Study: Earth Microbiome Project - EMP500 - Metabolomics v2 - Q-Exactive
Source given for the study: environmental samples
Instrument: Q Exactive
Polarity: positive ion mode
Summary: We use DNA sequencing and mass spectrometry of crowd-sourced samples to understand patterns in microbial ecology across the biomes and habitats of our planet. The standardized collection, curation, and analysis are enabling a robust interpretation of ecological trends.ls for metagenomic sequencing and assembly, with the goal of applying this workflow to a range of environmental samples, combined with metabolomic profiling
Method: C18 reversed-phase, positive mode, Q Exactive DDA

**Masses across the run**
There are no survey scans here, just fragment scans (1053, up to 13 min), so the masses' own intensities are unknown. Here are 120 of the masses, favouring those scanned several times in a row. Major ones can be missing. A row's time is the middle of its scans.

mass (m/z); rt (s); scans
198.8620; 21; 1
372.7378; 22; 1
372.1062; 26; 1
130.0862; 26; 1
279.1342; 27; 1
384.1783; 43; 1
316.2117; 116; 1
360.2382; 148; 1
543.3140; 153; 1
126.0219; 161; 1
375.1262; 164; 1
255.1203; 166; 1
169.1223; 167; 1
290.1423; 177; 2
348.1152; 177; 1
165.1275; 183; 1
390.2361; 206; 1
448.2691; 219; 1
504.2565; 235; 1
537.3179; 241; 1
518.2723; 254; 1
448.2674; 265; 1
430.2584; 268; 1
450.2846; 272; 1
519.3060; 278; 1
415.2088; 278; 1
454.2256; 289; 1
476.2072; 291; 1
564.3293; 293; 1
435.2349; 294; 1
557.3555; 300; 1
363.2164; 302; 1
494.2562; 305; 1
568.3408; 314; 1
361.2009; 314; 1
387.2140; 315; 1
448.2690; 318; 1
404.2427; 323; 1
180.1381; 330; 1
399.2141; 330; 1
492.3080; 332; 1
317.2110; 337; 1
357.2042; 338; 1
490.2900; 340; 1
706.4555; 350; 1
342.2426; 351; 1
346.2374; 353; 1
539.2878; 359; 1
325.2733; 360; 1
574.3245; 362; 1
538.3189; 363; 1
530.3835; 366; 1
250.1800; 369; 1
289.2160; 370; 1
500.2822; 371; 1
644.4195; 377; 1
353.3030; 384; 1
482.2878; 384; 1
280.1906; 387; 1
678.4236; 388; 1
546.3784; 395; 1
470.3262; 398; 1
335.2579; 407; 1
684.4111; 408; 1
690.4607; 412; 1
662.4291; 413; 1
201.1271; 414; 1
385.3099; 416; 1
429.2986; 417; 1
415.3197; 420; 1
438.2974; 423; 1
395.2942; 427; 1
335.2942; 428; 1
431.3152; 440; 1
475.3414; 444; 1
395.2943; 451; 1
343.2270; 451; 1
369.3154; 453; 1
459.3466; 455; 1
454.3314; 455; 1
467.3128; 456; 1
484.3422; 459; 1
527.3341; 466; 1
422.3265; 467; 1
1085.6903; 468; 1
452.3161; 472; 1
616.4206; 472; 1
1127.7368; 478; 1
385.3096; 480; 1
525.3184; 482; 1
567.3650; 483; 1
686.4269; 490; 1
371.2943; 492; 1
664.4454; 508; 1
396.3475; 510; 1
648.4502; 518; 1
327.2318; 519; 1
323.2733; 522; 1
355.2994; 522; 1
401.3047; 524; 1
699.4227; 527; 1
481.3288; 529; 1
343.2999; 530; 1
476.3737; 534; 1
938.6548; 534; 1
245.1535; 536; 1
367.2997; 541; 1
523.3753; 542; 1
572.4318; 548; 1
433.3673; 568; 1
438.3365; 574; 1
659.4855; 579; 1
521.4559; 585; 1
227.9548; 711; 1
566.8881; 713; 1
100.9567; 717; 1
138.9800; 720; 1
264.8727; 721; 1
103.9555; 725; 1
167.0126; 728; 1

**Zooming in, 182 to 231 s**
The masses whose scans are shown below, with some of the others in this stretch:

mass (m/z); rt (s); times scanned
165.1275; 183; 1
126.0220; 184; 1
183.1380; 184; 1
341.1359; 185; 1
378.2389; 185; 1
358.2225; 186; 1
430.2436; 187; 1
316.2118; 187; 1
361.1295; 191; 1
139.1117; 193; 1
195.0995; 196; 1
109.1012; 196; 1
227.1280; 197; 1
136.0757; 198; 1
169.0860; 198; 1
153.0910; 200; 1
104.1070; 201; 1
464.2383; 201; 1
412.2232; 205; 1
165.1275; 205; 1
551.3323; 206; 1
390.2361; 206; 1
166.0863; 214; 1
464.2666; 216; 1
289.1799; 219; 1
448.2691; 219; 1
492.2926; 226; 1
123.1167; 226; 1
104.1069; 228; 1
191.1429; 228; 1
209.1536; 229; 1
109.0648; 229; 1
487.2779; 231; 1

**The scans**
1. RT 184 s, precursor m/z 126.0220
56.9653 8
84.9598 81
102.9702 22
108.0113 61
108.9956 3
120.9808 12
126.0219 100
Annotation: The ion is C2H8NO3S+.

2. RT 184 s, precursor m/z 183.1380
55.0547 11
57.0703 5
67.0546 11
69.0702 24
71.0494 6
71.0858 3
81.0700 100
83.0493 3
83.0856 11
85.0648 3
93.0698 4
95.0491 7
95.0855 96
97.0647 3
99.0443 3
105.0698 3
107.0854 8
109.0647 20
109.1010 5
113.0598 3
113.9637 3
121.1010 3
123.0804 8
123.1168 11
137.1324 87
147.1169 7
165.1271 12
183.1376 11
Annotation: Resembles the [M+H]+ spectrum of FA 9:2 (m/z 155.1067); the precursor differs by +C2H4. Ion C11H19O2+, neutral C11H18O2. Reads as C2H4 more (chain two carbons longer, or two methyls). The formula is firmer than the structure.
Assigned peaks: 183.1376 = C11H19O2+ precursor; 165.1271 = C11H17O+ loss of H2O; 147.1169 = C11H15+ loss of 2 H2O; 137.1324 = C10H17+ loss of CH2O2; 123.0804 = C8H11O+ loss of C3H8O; 113.0598 = C6H9O2+ loss of C5H10; 109.1010 = C8H13+ loss of C3H6O2; 109.0647 = C7H9O+ loss of C4H10O; 107.0854 = C8H11+ loss of C3H8O2; 99.0443 = C5H7O2+ loss of C6H12; 97.0647 = C6H9O+ loss of C5H10O; 95.0855 = C7H11+ loss of C4H8O2; 95.0491 = C6H7O+ loss of C5H12O; 93.0698 = C7H9+ loss of C4H10O2; 85.0648 = C5H9O+ loss of C6H10O; 83.0856 = C6H11+; 81.0700 = C6H9+; 71.0494 = C4H7O+; 69.0702 = C5H9+; 67.0546 = C5H7+; 57.0703 = C4H9+; 55.0547 = C4H7+

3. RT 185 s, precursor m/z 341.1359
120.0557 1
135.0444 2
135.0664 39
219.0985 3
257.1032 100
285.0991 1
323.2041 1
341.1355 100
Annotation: Ion C16H17N6O3+, likely [M+H]+ of C16H16N6O3; structure open. Estimated probability 0.74.
Assigned peaks: 341.1355 = C16H17N6O3+ precursor; 257.1032 = C13H13N4O2+ loss of C3H4N2O; 135.0664 = C6H7N4+
Structure candidates for C16H16N6O3 [M+H]+, most likely first: 25% clathridimine, CN1C(=N)NC(=Nc2nc(Cc3ccc4c(c3)OCO4)cn2C)C1=O; 5% Cc1noc(CNc2ncc(Cc3ccc4c(c3)OCO4)c(N)n2)n1 (in silico); 70% something else

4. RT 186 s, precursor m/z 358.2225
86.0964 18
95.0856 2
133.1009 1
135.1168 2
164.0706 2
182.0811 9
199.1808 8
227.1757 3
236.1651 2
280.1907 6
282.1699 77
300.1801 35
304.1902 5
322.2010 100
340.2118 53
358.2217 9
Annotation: Ion C18H32NO6+, likely [M+H]+ of C18H31NO6; structure open. Estimated probability 0.82.
Assigned peaks: 358.2217 = C18H32NO6+ precursor; 340.2118 = C18H30NO5+ loss of H2O; 322.2010 = C18H28NO4+ loss of 2 H2O; 304.1902 = C18H26NO3+ loss of 3 H2O; 300.1801 = C15H26NO5+ loss of C3H6O; 282.1699 = C15H24NO4+ loss of C3H8O2; 280.1907 = C16H26NO3+ loss of C2H6O3; 182.0811 = C9H12NO3+; 86.0964 = C5H12N+

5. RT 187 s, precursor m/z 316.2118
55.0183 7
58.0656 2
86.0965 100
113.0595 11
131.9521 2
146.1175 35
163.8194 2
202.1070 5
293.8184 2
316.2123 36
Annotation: Ion C16H30NO5+, likely [M+H]+ of C16H29NO5; structure open. This scan alone may not settle the call. Estimated probability 0.84.
Assigned peaks: 316.2123 = C16H30NO5+ precursor; 202.1070 = C9H16NO4+; 146.1175 = C7H16NO2+; 113.0595 = C6H9O2+; 86.0965 = C5H12N+; 55.0183 = C3H3O+
Structure candidates for C16H29NO5 [M+H]+, most likely first: 8% CC(C)CC(NC(=O)CCCCCCCCC(=O)O)C(=O)O (in silico); 4% CCC(C)C(NC(=O)CCCCCCCCC(=O)O)C(=O)O (in silico); 88% something else

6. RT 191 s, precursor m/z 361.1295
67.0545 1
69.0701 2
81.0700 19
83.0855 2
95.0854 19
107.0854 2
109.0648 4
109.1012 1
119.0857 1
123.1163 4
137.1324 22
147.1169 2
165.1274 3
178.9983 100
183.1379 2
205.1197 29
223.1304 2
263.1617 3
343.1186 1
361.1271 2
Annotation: Small ions: 137.1324 C10H17+, 95.0854 C7H11+, 81.0700 C6H9+.

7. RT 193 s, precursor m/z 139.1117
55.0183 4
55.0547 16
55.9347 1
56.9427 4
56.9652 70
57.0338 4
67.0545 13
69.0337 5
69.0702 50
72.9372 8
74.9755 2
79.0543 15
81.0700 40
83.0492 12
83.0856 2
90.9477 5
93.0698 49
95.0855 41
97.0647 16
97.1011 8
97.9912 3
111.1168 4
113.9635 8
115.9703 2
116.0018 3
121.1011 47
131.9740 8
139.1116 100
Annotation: The ion is C9H15O+. Estimated probability 1.00.
Assigned peaks: 139.1116 = C9H15O+ precursor; 111.1168 = C8H15+ loss of CO; 97.1011 = C7H13+ loss of C2H2O; 97.0647 = C6H9O+ loss of C3H6; 95.0855 = C7H11+ loss of C2H4O; 93.0698 = C7H9+ loss of C2H6O; 83.0492 = C5H7O+ loss of C4H8; 81.0700 = C6H9+ loss of C3H6O; 79.0543 = C6H7+ loss of C3H8O; 69.0702 = C5H9+ loss of C4H6O; 69.0337 = C4H5O+ loss of C5H10; 67.0545 = C5H7+ loss of C4H8O; 57.0338 = C3H5O+ loss of C6H10; 55.0547 = C4H7+ loss of C5H8O; 55.0183 = C3H3O+ loss of C6H12
Structure candidates, most likely first: 10% Trans,cis-2,6-Nonadienal, CCC=CCCC=CC=O as [M+H]+; 5% 4-Hydroxynonenal, CCCCCC(O)C=CC=O as [M+H-H2O]+; 3% 2-prop-2-enylcyclohexan-1-one, C=CCC1CCCCC1=O as [M+H]+; 82% something else

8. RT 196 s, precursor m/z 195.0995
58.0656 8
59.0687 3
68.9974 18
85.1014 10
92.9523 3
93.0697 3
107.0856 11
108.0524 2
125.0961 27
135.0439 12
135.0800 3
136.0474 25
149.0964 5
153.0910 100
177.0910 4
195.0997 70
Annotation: Small ions: 153.0910 C9H13O2+, 125.0961 C8H13O+, 85.1014 C6H13+. Ranked ion formulas (unconfirmed): C9H16NaO3+ 0.08.

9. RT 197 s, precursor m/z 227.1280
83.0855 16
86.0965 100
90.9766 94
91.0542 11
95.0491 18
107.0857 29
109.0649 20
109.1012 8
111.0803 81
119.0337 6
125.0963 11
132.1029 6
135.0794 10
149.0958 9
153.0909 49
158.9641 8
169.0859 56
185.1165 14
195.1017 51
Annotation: Losses from the precursor: CH4O to 195.1017, C2H2O to 185.1165. Small ions: 169.0859 C9H13O3+, 153.0909 C9H13O2+, 149.0958 C10H13O+, 125.0963 C8H13O+, 119.0337 C4H7O4+, 111.0803 C7H11O+, 109.1012 C8H13+, 109.0649 C7H9O+, 107.0857 C8H11+, 95.0491 C6H7O+, 91.0542 C7H7+, 86.0965 C5H12N+, 83.0855 C6H11+. Often a marker: 86.0965 (leucine or isoleucine immonium); isomers are possible.

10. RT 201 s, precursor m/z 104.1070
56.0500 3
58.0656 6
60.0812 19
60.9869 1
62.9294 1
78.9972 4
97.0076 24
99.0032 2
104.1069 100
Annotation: The ion is C5H14NO+.

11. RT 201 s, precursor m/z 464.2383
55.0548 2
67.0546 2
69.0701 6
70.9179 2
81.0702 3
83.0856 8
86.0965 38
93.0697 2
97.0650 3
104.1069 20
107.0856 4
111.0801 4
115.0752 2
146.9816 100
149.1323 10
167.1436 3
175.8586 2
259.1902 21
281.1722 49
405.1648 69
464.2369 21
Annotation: Tentatively the lipid LPC 11:0;O (C19H40NO8P, [M+Na]+). Estimated probability 0.77.
Assigned peaks: 464.2369 = C19H40NNaO8P+ precursor; 405.1648 = C16H31NaO8P+ loss of C3H9N; 281.1722 = C14H26NaO4+; 259.1902 = C14H27O4+; 149.1323 = C11H17+; 146.9816 = C2H5NaO4P+; 107.0856 = C8H11+; 104.1069 = C5H14NO+; 86.0965 = C5H12N+; 83.0856 = C6H11+; 69.0701 = C5H9+

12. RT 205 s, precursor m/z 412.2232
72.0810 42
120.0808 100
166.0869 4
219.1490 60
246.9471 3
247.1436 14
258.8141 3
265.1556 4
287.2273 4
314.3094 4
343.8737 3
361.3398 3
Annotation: Ion C23H30N3O4+, likely [M+H]+ of C23H29N3O4; structure open. Estimated probability 1.00.
Assigned peaks: 247.1436 = C14H19N2O2+; 219.1490 = C13H19N2O+; 120.0808 = C8H10N+; 72.0810 = C4H10N+

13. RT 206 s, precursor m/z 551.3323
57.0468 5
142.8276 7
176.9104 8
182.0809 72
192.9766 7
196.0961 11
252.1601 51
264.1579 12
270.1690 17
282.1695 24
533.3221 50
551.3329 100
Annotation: Ion C29H47N2O8+, likely [M+H]+ of C29H46N2O8; structure open. Estimated probability 0.80.
Assigned peaks: 551.3329 = C29H47N2O8+ precursor; 533.3221 = C29H45N2O7+ loss of H2O; 282.1695 = C15H24NO4+; 270.1690 = C14H24NO4+; 252.1601 = C14H22NO3+; 196.0961 = C10H14NO3+; 182.0809 = C9H12NO3+

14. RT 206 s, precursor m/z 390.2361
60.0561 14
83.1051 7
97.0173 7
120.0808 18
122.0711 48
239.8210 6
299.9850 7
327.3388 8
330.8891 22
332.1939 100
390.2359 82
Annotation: Small ions: 122.0711 C6H8N3+, 120.0808 C8H10N+. Often a marker: 120.0808 (phenylalanine immonium); isomers are possible.

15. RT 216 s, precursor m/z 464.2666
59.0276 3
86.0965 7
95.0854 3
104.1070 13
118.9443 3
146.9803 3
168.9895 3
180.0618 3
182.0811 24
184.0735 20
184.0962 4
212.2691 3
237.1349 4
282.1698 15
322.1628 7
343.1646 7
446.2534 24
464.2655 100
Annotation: Small ions: 104.1070 C5H14NO+, 95.0854 C7H11+, 86.0965 C5H12N+. Often a marker: 104.1070 (choline); isomers are possible.

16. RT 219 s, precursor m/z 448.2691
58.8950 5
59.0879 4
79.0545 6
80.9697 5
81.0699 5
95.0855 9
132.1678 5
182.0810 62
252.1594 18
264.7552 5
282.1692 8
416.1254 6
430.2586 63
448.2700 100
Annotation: Formula only (level 4): C25H37NO6, [M+H]+.
Assigned peaks: 448.2700 = C25H38NO6+ precursor; 430.2586 = C25H36NO5+ loss of H2O; 282.1692 = C15H24NO4+; 252.1594 = C14H22NO3+; 182.0810 = C9H12NO3+; 95.0855 = C7H11+; 81.0699 = C6H9+; 79.0545 = C6H7+

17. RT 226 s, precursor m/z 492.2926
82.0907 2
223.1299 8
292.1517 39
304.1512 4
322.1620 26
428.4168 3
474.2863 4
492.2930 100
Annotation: The ion is C25H43NNaO7+. Estimated probability 0.97.
Assigned peaks: 492.2930 = C25H43NNaO7+ precursor; 322.1620 = C15H25NNaO5+; 304.1512 = C15H23NNaO4+; 292.1517 = C14H23NNaO4+; 223.1299 = C11H20NaO3+

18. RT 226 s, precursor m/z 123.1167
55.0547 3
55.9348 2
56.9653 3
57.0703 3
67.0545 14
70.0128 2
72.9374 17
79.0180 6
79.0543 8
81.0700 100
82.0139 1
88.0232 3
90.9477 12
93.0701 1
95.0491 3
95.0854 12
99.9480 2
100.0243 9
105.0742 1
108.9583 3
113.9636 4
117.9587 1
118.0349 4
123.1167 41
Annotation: The ion is C9H15+. Estimated probability 1.00.
Assigned peaks: 95.0854 = C7H11+ loss of C2H4; 81.0700 = C6H9+ loss of C3H6; 79.0543 = C6H7+ loss of C3H8; 67.0545 = C5H7+ loss of C4H8

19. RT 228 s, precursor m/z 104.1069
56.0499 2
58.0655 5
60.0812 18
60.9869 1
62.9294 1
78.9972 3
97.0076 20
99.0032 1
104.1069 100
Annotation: The ion is C5H14NO+. Estimated probability 1.00. Class: Organonitrogen compounds.
Assigned peaks: 104.1069 = C5H14NO+ precursor; 60.0812 = C3H10N+ loss of C2H4O; 58.0655 = C3H8N+ loss of C2H6O; 56.0499 = C3H6N+

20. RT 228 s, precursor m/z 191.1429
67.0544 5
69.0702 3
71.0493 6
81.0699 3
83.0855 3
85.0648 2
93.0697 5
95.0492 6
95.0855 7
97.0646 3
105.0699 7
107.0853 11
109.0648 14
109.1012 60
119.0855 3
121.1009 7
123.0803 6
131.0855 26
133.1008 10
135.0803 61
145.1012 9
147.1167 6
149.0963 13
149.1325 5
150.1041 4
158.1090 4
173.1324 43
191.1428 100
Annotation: The ion is C13H19O+. Estimated probability 1.00.
Assigned peaks: 191.1428 = C13H19O+ precursor; 173.1324 = C13H17+ loss of H2O; 149.1325 = C11H17+ loss of C2H2O; 149.0963 = C10H13O+ loss of C3H6; 147.1167 = C11H15+ loss of C2H4O; 145.1012 = C11H13+ loss of C2H6O; 135.0803 = C9H11O+ loss of C4H8; 131.0855 = C10H11+ loss of C3H8O; 123.0803 = C8H11O+ loss of C5H8; 119.0855 = C9H11+ loss of C4H8O; 109.1012 = C8H13+ loss of C5H6O; 109.0648 = C7H9O+ loss of C6H10; 107.0853 = C8H11+ loss of C5H8O; 105.0699 = C8H9+ loss of C5H10O; 97.0646 = C6H9O+ loss of C7H10; 95.0855 = C7H11+ loss of C6H8O; 95.0492 = C6H7O+ loss of C7H12; 93.0697 = C7H9+ loss of C6H10O; 83.0855 = C6H11+; 81.0699 = C6H9+; 71.0493 = C4H7O+; 69.0702 = C5H9+; 67.0544 = C5H7+

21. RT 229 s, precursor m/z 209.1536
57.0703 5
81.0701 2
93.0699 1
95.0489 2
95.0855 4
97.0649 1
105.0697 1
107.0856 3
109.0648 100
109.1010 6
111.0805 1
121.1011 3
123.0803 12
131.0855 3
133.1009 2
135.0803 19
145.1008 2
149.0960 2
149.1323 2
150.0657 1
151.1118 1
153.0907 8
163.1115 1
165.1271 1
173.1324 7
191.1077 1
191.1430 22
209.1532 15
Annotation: Ion C13H21O2+, likely [M+H]+ of C13H20O2; structure open. Estimated probability 0.84.
Assigned peaks: 209.1532 = C13H21O2+ precursor; 191.1430 = C13H19O+ loss of H2O; 173.1324 = C13H17+ loss of 2 H2O; 153.0907 = C9H13O2+ loss of C4H8; 135.0803 = C9H11O+ loss of C4H10O; 123.0803 = C8H11O+ loss of C5H10O; 109.1010 = C8H13+; 109.0648 = C7H9O+; 95.0855 = C7H11+; 57.0703 = C4H9+

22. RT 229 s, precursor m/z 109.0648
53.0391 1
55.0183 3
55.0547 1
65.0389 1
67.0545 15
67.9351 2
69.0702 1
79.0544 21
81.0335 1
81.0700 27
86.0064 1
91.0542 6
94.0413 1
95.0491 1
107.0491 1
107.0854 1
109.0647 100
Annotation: The ion is C7H9O+. Estimated probability 1.00.
Assigned peaks: 109.0647 = C7H9O+ precursor; 91.0542 = C7H7+ loss of H2O; 81.0700 = C6H9+ loss of CO; 79.0544 = C6H7+ loss of CH2O; 67.0545 = C5H7+ loss of C2H2O; 65.0389 = C5H5+ loss of C2H4O; 55.0547 = C4H7+ loss of C3H2O; 55.0183 = C3H3O+ loss of C4H6; 53.0391 = C4H5+ loss of C3H4O

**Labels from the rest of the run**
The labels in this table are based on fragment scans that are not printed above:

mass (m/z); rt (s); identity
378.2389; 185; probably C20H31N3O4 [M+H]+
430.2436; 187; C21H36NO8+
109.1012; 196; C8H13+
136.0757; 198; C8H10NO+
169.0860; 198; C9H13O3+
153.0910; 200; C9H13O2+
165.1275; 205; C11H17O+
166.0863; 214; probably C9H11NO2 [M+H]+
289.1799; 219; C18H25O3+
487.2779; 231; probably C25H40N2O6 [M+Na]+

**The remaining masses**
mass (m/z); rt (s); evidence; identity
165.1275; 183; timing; probably [M+H-H2O]+ of the molecule that gives 183.1380 (C11H18O2)
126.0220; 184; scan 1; probably C2H8NO3S+
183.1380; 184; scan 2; probably C11H18O2 [M+H]+
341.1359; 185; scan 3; probably C16H16N6O3 [M+H]+
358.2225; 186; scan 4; probably C18H31NO6 [M+H]+
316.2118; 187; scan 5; probably C16H29NO5 [M+H]+
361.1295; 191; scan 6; no label
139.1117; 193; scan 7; C9H15O+
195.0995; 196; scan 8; no label
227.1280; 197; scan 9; no label
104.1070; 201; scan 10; probably C5H14NO+
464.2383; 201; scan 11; tentatively LPC 11:0;O, C19H40NO8P [M+Na]+
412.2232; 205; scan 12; probably C23H29N3O4 [M+H]+
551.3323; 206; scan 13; probably C29H46N2O8 [M+H]+
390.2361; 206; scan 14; no label
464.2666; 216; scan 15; no label
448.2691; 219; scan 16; probably C25H37NO6 [M+H]+
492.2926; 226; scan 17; C25H43NNaO7+
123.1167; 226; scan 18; C9H15+
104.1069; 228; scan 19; C5H14NO+
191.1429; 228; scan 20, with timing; probably [M+H-H2O]+ of the molecule that gives 209.1536 (C13H20O2)
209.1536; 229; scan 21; probably C13H20O2 [M+H]+
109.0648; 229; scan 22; C7H9O+

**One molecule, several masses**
- At 184 s, 2 masses probably come from one molecule, C11H18O2: 183.1380 [M+H]+ and 165.1275 [M+H-H2O]+.
- At 229 s, 2 masses probably come from one molecule, C13H20O2: 209.1536 [M+H]+ and 191.1429 [M+H-H2O]+.